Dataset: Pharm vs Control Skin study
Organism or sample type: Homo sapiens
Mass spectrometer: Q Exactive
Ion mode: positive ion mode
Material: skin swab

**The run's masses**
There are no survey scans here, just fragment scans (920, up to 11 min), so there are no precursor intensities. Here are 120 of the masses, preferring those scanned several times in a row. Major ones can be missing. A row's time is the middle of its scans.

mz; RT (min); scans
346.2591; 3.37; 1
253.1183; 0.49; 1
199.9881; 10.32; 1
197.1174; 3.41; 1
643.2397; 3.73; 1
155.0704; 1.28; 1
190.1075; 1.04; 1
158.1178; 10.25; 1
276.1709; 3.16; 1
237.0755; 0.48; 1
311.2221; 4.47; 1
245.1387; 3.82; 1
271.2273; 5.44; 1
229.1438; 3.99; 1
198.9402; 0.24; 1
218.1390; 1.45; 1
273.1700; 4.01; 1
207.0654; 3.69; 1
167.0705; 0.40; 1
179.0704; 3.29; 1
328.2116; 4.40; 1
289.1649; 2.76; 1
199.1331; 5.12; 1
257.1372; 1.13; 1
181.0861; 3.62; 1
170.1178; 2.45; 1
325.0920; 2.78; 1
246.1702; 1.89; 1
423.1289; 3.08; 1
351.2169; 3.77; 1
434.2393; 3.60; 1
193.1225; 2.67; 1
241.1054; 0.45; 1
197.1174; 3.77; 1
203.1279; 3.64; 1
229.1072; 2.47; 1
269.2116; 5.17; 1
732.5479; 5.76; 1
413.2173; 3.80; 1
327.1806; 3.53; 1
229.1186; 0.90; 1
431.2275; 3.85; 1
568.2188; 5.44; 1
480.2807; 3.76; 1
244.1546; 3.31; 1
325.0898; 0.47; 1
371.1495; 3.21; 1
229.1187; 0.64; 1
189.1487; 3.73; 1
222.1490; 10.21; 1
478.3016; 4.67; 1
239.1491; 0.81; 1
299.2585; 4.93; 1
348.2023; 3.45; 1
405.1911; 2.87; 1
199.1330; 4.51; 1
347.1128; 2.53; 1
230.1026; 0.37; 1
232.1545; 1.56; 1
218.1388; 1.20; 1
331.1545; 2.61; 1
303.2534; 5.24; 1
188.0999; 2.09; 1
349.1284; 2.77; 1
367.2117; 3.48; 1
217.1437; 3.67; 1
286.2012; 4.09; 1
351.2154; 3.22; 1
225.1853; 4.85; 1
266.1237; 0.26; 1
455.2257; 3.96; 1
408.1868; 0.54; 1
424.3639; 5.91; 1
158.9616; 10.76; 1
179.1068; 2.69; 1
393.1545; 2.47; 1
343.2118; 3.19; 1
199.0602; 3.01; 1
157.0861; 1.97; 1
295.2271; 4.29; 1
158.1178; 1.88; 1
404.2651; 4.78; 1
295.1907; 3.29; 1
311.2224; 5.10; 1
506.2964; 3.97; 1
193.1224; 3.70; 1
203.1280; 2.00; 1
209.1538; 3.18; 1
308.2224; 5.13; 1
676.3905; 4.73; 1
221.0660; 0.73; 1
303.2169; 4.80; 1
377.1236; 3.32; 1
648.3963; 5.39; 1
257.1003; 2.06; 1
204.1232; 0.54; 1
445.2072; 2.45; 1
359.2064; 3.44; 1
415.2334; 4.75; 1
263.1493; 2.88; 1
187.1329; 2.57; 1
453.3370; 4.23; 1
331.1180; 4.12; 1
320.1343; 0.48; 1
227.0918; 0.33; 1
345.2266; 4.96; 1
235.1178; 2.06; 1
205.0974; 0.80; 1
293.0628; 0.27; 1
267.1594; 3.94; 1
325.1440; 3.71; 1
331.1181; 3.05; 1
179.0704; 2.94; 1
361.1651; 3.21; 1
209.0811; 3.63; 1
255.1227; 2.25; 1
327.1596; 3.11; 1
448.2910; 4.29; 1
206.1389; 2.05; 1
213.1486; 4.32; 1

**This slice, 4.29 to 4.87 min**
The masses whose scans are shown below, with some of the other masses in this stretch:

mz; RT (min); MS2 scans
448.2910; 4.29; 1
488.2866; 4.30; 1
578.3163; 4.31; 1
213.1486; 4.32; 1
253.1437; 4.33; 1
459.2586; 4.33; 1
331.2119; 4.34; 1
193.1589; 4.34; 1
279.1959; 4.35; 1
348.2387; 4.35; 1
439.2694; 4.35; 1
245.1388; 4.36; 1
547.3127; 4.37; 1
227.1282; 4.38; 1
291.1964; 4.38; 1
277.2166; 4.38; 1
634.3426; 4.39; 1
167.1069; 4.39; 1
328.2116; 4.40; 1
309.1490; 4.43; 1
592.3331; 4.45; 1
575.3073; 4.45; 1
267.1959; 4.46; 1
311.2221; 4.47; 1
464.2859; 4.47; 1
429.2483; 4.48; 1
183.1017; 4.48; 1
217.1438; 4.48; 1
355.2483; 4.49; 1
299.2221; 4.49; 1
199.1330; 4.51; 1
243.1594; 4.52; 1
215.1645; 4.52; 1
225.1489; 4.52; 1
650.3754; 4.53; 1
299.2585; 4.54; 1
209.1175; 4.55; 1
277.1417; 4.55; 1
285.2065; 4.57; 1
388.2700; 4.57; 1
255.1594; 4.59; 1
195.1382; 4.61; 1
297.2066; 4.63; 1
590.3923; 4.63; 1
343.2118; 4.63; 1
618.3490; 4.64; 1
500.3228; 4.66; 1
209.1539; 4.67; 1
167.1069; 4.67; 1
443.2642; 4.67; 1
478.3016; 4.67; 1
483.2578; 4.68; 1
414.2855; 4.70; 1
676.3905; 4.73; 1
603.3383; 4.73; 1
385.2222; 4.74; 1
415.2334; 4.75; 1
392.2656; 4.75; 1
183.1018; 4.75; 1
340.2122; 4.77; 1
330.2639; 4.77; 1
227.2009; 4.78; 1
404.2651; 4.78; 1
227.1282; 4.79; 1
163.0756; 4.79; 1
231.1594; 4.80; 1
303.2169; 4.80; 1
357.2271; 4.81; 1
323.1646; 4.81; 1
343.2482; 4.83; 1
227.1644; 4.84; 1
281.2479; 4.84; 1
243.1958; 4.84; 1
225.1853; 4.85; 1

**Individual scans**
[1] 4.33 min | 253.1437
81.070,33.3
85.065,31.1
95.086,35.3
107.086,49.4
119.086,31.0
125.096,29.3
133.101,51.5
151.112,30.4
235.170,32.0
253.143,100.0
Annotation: Ion formula C14H21O4+; adduct and structure open.
Annotated peaks: 253.143 = C14H21O4+ precursor | 151.112 = C10H15O+ | 133.101 = C10H13+ | 119.086 = C9H11+ | 107.086 = C8H11+ | 95.086 = C7H11+ | 85.065 = C5H9O+ | 81.070 = C6H9+

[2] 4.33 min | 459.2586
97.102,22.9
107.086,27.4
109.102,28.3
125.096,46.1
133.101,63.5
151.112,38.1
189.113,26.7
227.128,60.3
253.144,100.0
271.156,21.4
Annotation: Ion formula C23H39O9+; adduct and structure open.
Annotated peaks: 253.144 = C14H21O4+ | 227.128 = C12H19O4+ | 189.113 = C9H17O4+ | 151.112 = C10H15O+ | 133.101 = C10H13+ | 109.102 = C8H13+ | 107.086 = C8H11+ | 97.102 = C7H13+

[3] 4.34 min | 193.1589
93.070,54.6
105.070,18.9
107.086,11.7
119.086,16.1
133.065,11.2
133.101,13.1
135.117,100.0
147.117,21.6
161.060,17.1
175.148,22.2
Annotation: Ion C13H21O+, likely [M+H]+ of C13H20O; structure open.
Annotated peaks: 175.148 = C13H19+ | 147.117 = C11H15+ | 135.117 = C10H15+ | 133.101 = C10H13+ | 119.086 = C9H11+ | 107.086 = C8H11+ | 105.070 = C8H9+ | 93.070 = C7H9+

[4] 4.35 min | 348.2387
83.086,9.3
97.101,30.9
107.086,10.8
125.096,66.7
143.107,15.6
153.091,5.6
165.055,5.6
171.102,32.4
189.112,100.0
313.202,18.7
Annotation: Ion C17H34NO6+, likely [M+NH4]+ of C17H30O6; structure open. Likely class: Fatty Acyls.
Annotated peaks: 313.202 = C17H29O5+ | 189.112 = C9H17O4+ | 171.102 = C9H15O3+ | 165.055 = C9H9O3+ | 153.091 = C9H13O2+ | 143.107 = C8H15O2+ | 107.086 = C8H11+ | 97.101 = C7H13+ | 83.086 = C6H11+

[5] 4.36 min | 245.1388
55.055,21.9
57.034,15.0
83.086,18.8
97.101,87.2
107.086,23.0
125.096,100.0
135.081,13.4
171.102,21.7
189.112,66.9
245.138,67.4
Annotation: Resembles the [M+H]+ spectrum of Diethyl 2-methyl-3-oxosuccinate (CCOC(=O)C(=O)C(C)C(=O)OCC, m/z 203.0914); the precursor differs by +C3H6. Likely C12H20O5, observed as [M+H]+. The scaffold is a hypothesis.
Annotated peaks: 245.138 = C12H21O5+ precursor | 189.112 = C9H17O4+ | 171.102 = C9H15O3+ | 107.086 = C8H11+ | 97.101 = C7H13+ | 83.086 = C6H11+ | 57.034 = C3H5O+ | 55.055 = C4H7+

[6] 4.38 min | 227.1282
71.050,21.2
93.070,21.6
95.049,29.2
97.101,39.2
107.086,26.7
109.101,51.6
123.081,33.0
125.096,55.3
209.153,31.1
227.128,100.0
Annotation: Ion formula C12H19O4+; adduct and structure open.
Annotated peaks: 227.128 = C12H19O4+ precursor | 109.101 = C8H13+ | 107.086 = C8H11+ | 97.101 = C7H13+ | 95.049 = C6H7O+ | 93.070 = C7H9+ | 71.050 = C4H7O+

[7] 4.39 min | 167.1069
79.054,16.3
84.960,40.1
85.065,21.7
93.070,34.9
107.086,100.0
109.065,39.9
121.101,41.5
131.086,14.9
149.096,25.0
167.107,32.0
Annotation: Ion formula C10H15O2+; adduct and structure open.
Annotated peaks: 167.107 = C10H15O2+ precursor | 149.096 = C10H13O+ | 131.086 = C10H11+ | 121.101 = C9H13+ | 109.065 = C7H9O+ | 107.086 = C8H11+ | 93.070 = C7H9+ | 85.065 = C5H9O+ | 79.054 = C6H7+

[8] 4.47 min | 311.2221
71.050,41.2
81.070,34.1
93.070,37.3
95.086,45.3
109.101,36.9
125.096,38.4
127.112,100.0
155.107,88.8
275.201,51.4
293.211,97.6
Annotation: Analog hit: 8-hydroxy-8-(3-octyloxiran-2-yl)octanoic acid | CCCCCCCCC1OC1C(O)CCCCCCC(=O)O | [M+H-H2O]+ | delta +13.9793 | +O -H2. Ion formula C18H31O4+. The link is tentative.
Annotated peaks: 293.211 = C18H29O3+ | 275.201 = C18H27O2+ | 155.107 = C9H15O2+ | 109.101 = C8H13+ | 95.086 = C7H11+ | 93.070 = C7H9+ | 81.070 = C6H9+ | 71.050 = C4H7O+

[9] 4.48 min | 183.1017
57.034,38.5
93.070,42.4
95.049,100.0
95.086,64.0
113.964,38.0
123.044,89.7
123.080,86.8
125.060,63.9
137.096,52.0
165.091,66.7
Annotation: Ion formula C10H15O3+; adduct and structure open.
Annotated peaks: 165.091 = C10H13O2+ | 137.096 = C9H13O+ | 125.060 = C7H9O2+ | 123.044 = C7H7O2+ | 95.086 = C7H11+ | 95.049 = C6H7O+ | 93.070 = C7H9+ | 57.034 = C3H5O+

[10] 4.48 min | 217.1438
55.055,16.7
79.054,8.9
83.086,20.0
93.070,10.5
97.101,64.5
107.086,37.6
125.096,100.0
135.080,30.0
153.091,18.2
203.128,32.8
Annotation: [M+H]+ of C11H20O4; best candidate, uncertain: Dimethyl azelate, COC(=O)CCCCCCCC(=O)OC. Likely class: Fatty Acyls.
Annotated peaks: 203.128 = C10H19O4+ | 153.091 = C9H13O2+ | 107.086 = C8H11+ | 97.101 = C7H13+ | 93.070 = C7H9+ | 83.086 = C6H11+ | 79.054 = C6H7+ | 55.055 = C4H7+
Candidates for C11H20O4 [M+H]+, with the chance of each: Dimethyl azelate, COC(=O)CCCCCCCC(=O)OC (0.62) | 10-Methoxy-10-oxodecanoic acid, COC(=O)CCCCCCCCC(=O)O (0.04) | something else (0.34)

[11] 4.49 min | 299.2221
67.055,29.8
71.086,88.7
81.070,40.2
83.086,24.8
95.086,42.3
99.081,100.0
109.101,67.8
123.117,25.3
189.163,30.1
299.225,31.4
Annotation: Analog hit: MG 12:0 | [M+H-H2O]+ | delta +42.0106 | +C2H2O. Ion formula C17H31O4+. The formula is firmer than the structure.
Annotated peaks: 299.225 = C17H31O4+ precursor | 123.117 = C9H15+ | 109.101 = C8H13+ | 99.081 = C6H11O+ | 95.086 = C7H11+ | 83.086 = C6H11+ | 81.070 = C6H9+ | 71.086 = C5H11+ | 67.055 = C5H7+

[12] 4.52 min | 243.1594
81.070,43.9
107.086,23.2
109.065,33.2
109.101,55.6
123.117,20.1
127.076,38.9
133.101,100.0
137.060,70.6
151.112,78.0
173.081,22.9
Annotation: Ion C13H23O4+, likely [M+H]+ of C13H22O4; structure open.
Annotated peaks: 173.081 = C8H13O4+ | 151.112 = C10H15O+ | 133.101 = C10H13+ | 127.076 = C7H11O2+ | 123.117 = C9H15+ | 109.101 = C8H13+ | 109.065 = C7H9O+ | 107.086 = C8H11+ | 81.070 = C6H9+

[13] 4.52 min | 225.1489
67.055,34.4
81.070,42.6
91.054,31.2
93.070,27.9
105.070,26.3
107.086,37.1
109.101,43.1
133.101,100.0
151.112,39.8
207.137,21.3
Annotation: Ion C13H21O3+, likely [M+H]+ of C13H20O3; structure open.
Annotated peaks: 207.137 = C13H19O2+ | 151.112 = C10H15O+ | 133.101 = C10H13+ | 109.101 = C8H13+ | 107.086 = C8H11+ | 105.070 = C8H9+ | 93.070 = C7H9+ | 91.054 = C7H7+ | 81.070 = C6H9+ | 67.055 = C5H7+

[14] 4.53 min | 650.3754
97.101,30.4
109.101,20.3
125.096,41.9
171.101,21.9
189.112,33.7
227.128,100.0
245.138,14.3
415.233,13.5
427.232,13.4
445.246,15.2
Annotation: Ion formula probably C31H56NO13+.
Annotated peaks: 415.233 = C21H35O8+ | 245.138 = C12H21O5+ | 227.128 = C12H19O4+ | 189.112 = C9H17O4+ | 171.101 = C9H15O3+ | 109.101 = C8H13+ | 97.101 = C7H13+

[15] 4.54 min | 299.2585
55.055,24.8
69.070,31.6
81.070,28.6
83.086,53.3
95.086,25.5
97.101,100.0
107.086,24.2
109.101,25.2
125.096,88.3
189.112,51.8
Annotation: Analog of FA 18:2;O; mass difference +2.0157, +H2. Likely C18H34O3, observed as [M+H]+. The scaffold is a hypothesis.
Annotated peaks: 109.101 = C8H13+ | 107.086 = C8H11+ | 97.101 = C7H13+ | 95.086 = C7H11+ | 83.086 = C6H11+ | 81.070 = C6H9+ | 69.070 = C5H9+ | 55.055 = C4H7+

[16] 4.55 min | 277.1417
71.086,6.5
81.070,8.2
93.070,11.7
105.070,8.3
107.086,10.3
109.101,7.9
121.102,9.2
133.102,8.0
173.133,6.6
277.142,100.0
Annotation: Ion C14H22NaO4+, likely [M+Na]+ of C14H22O4; structure open. This scan alone may not settle the call.
Annotated peaks: 277.142 = C14H22NaO4+ precursor | 173.133 = C13H17+ | 133.102 = C10H13+ | 121.102 = C9H13+ | 109.101 = C8H13+ | 107.086 = C8H11+ | 105.070 = C8H9+ | 93.070 = C7H9+ | 81.070 = C6H9+ | 71.086 = C5H11+

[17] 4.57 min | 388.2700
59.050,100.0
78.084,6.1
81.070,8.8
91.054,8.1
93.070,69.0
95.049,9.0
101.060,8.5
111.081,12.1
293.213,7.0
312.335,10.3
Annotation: Ion C20H38NO6+, likely [M+NH4]+ of C20H34O6; structure open.
Annotated peaks: 111.081 = C7H11O+ | 101.060 = C5H9O2+ | 95.049 = C6H7O+ | 93.070 = C7H9+ | 91.054 = C7H7+ | 81.070 = C6H9+ | 59.050 = C3H7O+

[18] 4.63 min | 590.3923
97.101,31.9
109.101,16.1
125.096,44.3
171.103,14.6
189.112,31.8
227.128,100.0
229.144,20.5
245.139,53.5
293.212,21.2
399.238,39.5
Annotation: Small ions: 109.101 C8H13+, 97.101 C7H13+.

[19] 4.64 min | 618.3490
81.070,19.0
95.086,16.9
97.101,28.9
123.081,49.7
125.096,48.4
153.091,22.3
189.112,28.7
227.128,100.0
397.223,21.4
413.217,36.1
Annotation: Ion formula probably C30H52NO12+. This ion alone may not settle the call.
Annotated peaks: 413.217 = C21H33O8+ | 397.223 = C21H33O7+ | 227.128 = C12H19O4+ | 189.112 = C9H17O4+ | 153.091 = C9H13O2+ | 97.101 = C7H13+ | 95.086 = C7H11+ | 81.070 = C6H9+

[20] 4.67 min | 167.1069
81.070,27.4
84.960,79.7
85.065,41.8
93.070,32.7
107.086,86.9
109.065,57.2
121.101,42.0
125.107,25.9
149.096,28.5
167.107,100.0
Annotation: Ion formula C10H15O2+; adduct and structure open.
Annotated peaks: 167.107 = C10H15O2+ precursor | 149.096 = C10H13O+ | 121.101 = C9H13+ | 109.065 = C7H9O+ | 107.086 = C8H11+ | 93.070 = C7H9+ | 85.065 = C5H9O+ | 81.070 = C6H9+

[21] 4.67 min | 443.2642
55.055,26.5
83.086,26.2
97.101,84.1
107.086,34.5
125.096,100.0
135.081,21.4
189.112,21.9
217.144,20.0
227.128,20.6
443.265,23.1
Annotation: Ion formula probably C23H39O8+.
Annotated peaks: 443.265 = C23H39O8+ precursor | 227.128 = C12H19O4+ | 217.144 = C11H21O4+ | 189.112 = C9H17O4+ | 107.086 = C8H11+ | 97.101 = C7H13+ | 83.086 = C6H11+ | 55.055 = C4H7+

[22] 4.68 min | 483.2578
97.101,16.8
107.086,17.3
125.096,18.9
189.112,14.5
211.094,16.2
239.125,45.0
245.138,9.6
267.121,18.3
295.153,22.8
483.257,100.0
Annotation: Ion C23H40NaO9+, likely [M+Na]+ of C23H40O9; structure open. Likely class: Glycerolipids.
Annotated peaks: 483.257 = C23H40NaO9+ precursor | 295.153 = C14H24NaO5+ | 267.121 = C12H20NaO5+ | 245.138 = C12H21O5+ | 239.125 = C11H20NaO4+ | 211.094 = C9H16NaO4+ | 189.112 = C9H17O4+ | 107.086 = C8H11+ | 97.101 = C7H13+
Candidates for C23H40O9 [M+Na]+, with the chance of each: CCOC(=O)CCCCCCCC(=O)OCC(CO)OC(=O)CCCCCCCC(=O)O (in silico) (0.07) | CCOC(=O)CCCCCCCC(=O)OCC(O)COC(=O)CCCCCCCC(=O)O (in silico) (0.03) | something else (0.90)

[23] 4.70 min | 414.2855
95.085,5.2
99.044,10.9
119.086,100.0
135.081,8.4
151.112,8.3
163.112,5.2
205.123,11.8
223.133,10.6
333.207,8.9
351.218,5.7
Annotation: Ion C22H40NO6+, likely [M+NH4]+ of C22H36O6; structure open.
Annotated peaks: 333.207 = C20H29O4+ | 223.133 = C13H19O3+ | 205.123 = C13H17O2+ | 163.112 = C11H15O+ | 151.112 = C10H15O+ | 119.086 = C9H11+ | 99.044 = C5H7O2+ | 95.085 = C7H11+

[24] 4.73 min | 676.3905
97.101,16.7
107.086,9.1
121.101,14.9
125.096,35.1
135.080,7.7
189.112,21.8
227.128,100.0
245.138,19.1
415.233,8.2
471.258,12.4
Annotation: Ion C33H58NO13+, likely [M+NH4]+ of C33H54O13; structure open. This scan alone may not settle the call.
Annotated peaks: 471.258 = C24H39O9+ | 415.233 = C21H35O8+ | 245.138 = C12H21O5+ | 227.128 = C12H19O4+ | 189.112 = C9H17O4+ | 121.101 = C9H13+ | 107.086 = C8H11+ | 97.101 = C7H13+

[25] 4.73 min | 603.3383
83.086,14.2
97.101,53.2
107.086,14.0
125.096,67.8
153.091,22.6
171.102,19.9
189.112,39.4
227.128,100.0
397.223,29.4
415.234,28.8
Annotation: Ion formula probably C30H51O12+.
Annotated peaks: 415.234 = C21H35O8+ | 397.223 = C21H33O7+ | 227.128 = C12H19O4+ | 189.112 = C9H17O4+ | 171.102 = C9H15O3+ | 153.091 = C9H13O2+ | 107.086 = C8H11+ | 97.101 = C7H13+ | 83.086 = C6H11+

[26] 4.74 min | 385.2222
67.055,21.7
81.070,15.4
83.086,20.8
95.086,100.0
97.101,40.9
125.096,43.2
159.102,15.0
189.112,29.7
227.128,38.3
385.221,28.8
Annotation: Candidate ion formulas, none certain: C20H33O7+, score 0.72. Under C20H33O7+: peaks explained: 227.128 C12H19O4+, 189.112 C9H17O4+, 159.102 C8H15O3+, 97.101 C7H13+, 95.086 C7H11+, 83.086 C6H11+, 81.070 C6H9+, 67.055 C5H7+.

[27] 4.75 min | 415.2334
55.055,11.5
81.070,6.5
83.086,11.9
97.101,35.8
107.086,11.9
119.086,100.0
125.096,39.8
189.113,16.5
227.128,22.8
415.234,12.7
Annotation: Ion formula C21H35O8+; adduct and structure open. This scan alone may not settle the call.
Annotated peaks: 415.234 = C21H35O8+ precursor | 227.128 = C12H19O4+ | 189.113 = C9H17O4+ | 119.086 = C9H11+ | 107.086 = C8H11+ | 97.101 = C7H13+ | 83.086 = C6H11+ | 81.070 = C6H9+ | 55.055 = C4H7+

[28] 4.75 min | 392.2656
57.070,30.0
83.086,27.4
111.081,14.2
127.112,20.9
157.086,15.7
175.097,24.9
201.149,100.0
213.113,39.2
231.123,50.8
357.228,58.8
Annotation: Ion formula probably C19H38NO7+.
Annotated peaks: 357.228 = C19H33O6+ | 231.123 = C11H19O5+ | 213.113 = C11H17O4+ | 201.149 = C11H21O3+ | 175.097 = C8H15O4+ | 157.086 = C8H13O3+ | 127.112 = C8H15O+ | 111.081 = C7H11O+ | 83.086 = C6H11+ | 57.070 = C4H9+

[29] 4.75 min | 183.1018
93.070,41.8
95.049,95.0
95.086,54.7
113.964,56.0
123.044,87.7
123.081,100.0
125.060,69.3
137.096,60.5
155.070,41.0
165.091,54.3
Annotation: Ion formula C10H15O3+; adduct and structure open.
Annotated peaks: 165.091 = C10H13O2+ | 155.070 = C8H11O3+ | 137.096 = C9H13O+ | 125.060 = C7H9O2+ | 123.044 = C7H7O2+ | 95.086 = C7H11+ | 95.049 = C6H7O+ | 93.070 = C7H9+

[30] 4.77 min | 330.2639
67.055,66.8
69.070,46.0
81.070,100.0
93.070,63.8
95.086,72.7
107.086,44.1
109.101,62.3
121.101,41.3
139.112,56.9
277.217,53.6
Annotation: Ion C18H36NO4+, likely [M+NH4]+ of C18H32O4; structure open.
Annotated peaks: 277.217 = C18H29O2+ | 139.112 = C9H15O+ | 121.101 = C9H13+ | 109.101 = C8H13+ | 107.086 = C8H11+ | 95.086 = C7H11+ | 93.070 = C7H9+ | 81.070 = C6H9+ | 69.070 = C5H9+ | 67.055 = C5H7+

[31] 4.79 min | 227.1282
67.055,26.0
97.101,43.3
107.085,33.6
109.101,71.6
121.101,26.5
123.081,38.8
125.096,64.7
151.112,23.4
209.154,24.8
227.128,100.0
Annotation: Ion formula C12H19O4+; adduct and structure open.
Annotated peaks: 227.128 = C12H19O4+ precursor | 151.112 = C10H15O+ | 121.101 = C9H13+ | 109.101 = C8H13+ | 107.085 = C8H11+ | 97.101 = C7H13+ | 67.055 = C5H7+

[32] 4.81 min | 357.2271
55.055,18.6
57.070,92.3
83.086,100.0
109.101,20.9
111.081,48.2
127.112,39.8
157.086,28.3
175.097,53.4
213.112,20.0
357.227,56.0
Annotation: Ion formula probably C19H33O6+.
Annotated peaks: 357.227 = C19H33O6+ precursor | 213.112 = C11H17O4+ | 175.097 = C8H15O4+ | 157.086 = C8H13O3+ | 127.112 = C8H15O+ | 111.081 = C7H11O+ | 109.101 = C8H13+ | 83.086 = C6H11+ | 57.070 = C4H9+ | 55.055 = C4H7+

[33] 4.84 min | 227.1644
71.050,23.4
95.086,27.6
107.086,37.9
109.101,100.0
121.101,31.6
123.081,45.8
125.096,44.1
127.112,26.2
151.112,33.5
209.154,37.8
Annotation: Ion C13H23O3+, likely [M+H]+ of C13H22O3; structure open.
Annotated peaks: 209.154 = C13H21O2+ | 151.112 = C10H15O+ | 127.112 = C8H15O+ | 121.101 = C9H13+ | 109.101 = C8H13+ | 107.086 = C8H11+ | 95.086 = C7H11+ | 71.050 = C4H7O+

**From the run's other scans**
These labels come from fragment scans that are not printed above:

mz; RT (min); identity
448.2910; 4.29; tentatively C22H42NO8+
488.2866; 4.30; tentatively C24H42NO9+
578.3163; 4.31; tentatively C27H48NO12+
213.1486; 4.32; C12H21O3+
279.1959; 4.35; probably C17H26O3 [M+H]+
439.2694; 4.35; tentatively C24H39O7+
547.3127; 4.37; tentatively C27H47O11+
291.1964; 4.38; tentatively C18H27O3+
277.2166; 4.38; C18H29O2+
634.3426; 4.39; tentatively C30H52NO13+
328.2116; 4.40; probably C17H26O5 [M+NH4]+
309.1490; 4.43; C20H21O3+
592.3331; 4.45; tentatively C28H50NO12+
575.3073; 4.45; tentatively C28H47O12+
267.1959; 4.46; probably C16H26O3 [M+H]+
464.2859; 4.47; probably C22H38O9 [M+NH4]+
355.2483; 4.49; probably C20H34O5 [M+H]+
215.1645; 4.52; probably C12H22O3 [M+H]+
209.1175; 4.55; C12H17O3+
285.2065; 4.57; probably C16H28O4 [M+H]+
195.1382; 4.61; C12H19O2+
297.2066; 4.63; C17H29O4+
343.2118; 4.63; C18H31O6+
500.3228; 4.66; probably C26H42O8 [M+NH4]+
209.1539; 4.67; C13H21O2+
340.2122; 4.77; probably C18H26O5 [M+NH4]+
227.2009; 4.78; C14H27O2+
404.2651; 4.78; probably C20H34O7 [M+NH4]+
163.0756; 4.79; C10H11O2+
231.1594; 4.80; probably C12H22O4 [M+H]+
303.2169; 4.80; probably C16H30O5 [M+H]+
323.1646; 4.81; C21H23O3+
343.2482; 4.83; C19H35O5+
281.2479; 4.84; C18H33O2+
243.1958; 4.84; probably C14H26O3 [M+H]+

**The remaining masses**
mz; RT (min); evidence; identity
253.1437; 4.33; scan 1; C14H21O4+
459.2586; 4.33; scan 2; C23H39O9+
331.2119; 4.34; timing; probably [M+H]+ of the molecule that gives 348.2387 (C17H30O6)
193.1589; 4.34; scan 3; probably C13H20O [M+H]+
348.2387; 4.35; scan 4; probably C17H30O6 [M+NH4]+
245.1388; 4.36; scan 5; probably C12H20O5 [M+H]+
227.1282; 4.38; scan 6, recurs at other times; C12H19O4+ (perhaps background, or a peak's tail)
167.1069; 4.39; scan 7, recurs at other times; C10H15O2+ (perhaps background, or a peak's tail)
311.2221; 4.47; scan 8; C18H31O4+
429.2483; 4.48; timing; probably [M+H-H2O]+ of the molecule that gives 464.2859 (C22H38O9)
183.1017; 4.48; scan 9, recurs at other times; C10H15O3+ (perhaps background, or a peak's tail)
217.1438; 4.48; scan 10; tentatively Dimethyl azelate, C11H20O4 [M+H]+
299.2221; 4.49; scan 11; C17H31O4+
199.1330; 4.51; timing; probably [M+H-H2O]+ of the molecule that gives 217.1438 (tentatively Dimethyl azelate)
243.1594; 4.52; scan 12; probably C13H22O4 [M+H]+
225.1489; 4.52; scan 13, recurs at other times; probably C13H20O3 [M+H]+ (perhaps background, or a peak's tail)
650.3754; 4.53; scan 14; tentatively C31H56NO13+
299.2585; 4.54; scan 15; probably C18H34O3 [M+H]+
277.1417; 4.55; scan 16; probably C14H22O4 [M+Na]+
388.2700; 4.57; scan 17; probably C20H34O6 [M+NH4]+
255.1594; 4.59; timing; probably [M+H]+ of the molecule that gives 277.1417 (C14H22O4)
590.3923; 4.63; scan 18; unknown
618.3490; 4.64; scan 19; tentatively C30H52NO12+
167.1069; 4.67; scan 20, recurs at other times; C10H15O2+ (perhaps background, or a peak's tail)
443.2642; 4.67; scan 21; tentatively C23H39O8+
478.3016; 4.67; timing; probably [M+NH4]+ of the molecule that gives 483.2578 (C23H40O9)
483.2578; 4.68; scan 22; probably C23H40O9 [M+Na]+
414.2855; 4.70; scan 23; probably C22H36O6 [M+NH4]+
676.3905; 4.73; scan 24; probably C33H54O13 [M+NH4]+
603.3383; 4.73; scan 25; tentatively C30H51O12+
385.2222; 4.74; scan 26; unknown
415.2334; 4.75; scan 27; probably C21H35O8+
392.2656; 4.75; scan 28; tentatively C19H38NO7+
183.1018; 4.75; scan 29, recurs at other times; C10H15O3+ (perhaps background, or a peak's tail)
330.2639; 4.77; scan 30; probably C18H32O4 [M+NH4]+
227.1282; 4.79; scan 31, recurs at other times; C12H19O4+ (perhaps background, or a peak's tail)
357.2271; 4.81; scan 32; tentatively C19H33O6+
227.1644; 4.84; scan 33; probably C13H22O3 [M+H]+
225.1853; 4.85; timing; probably [M+H-H2O]+ of the molecule that gives 243.1958 (C14H26O3)

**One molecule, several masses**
- At 4.35 min, 2 masses probably come from one molecule, C17H30O6: 348.2387 [M+NH4]+ and 331.2119 [M+H]+.
- At 4.47 min, 2 masses probably come from one molecule, C22H38O9: 464.2859 [M+NH4]+ and 429.2483 [M+H-H2O]+.
- At 4.48 min, 2 masses probably come from one molecule, tentatively Dimethyl azelate (C11H20O4): 217.1438 [M+H]+ and 199.1330 [M+H-H2O]+.
- At 4.55 min, 2 masses probably come from one molecule, C14H22O4: 277.1417 [M+Na]+ and 255.1594 [M+H]+.
- At 4.68 min, 2 masses probably come from one molecule, C23H40O9: 483.2578 [M+Na]+ and 478.3016 [M+NH4]+.
- At 4.84 min, 2 masses probably come from one molecule, C14H26O3: 243.1958 [M+H]+ and 225.1853 [M+H-H2O]+.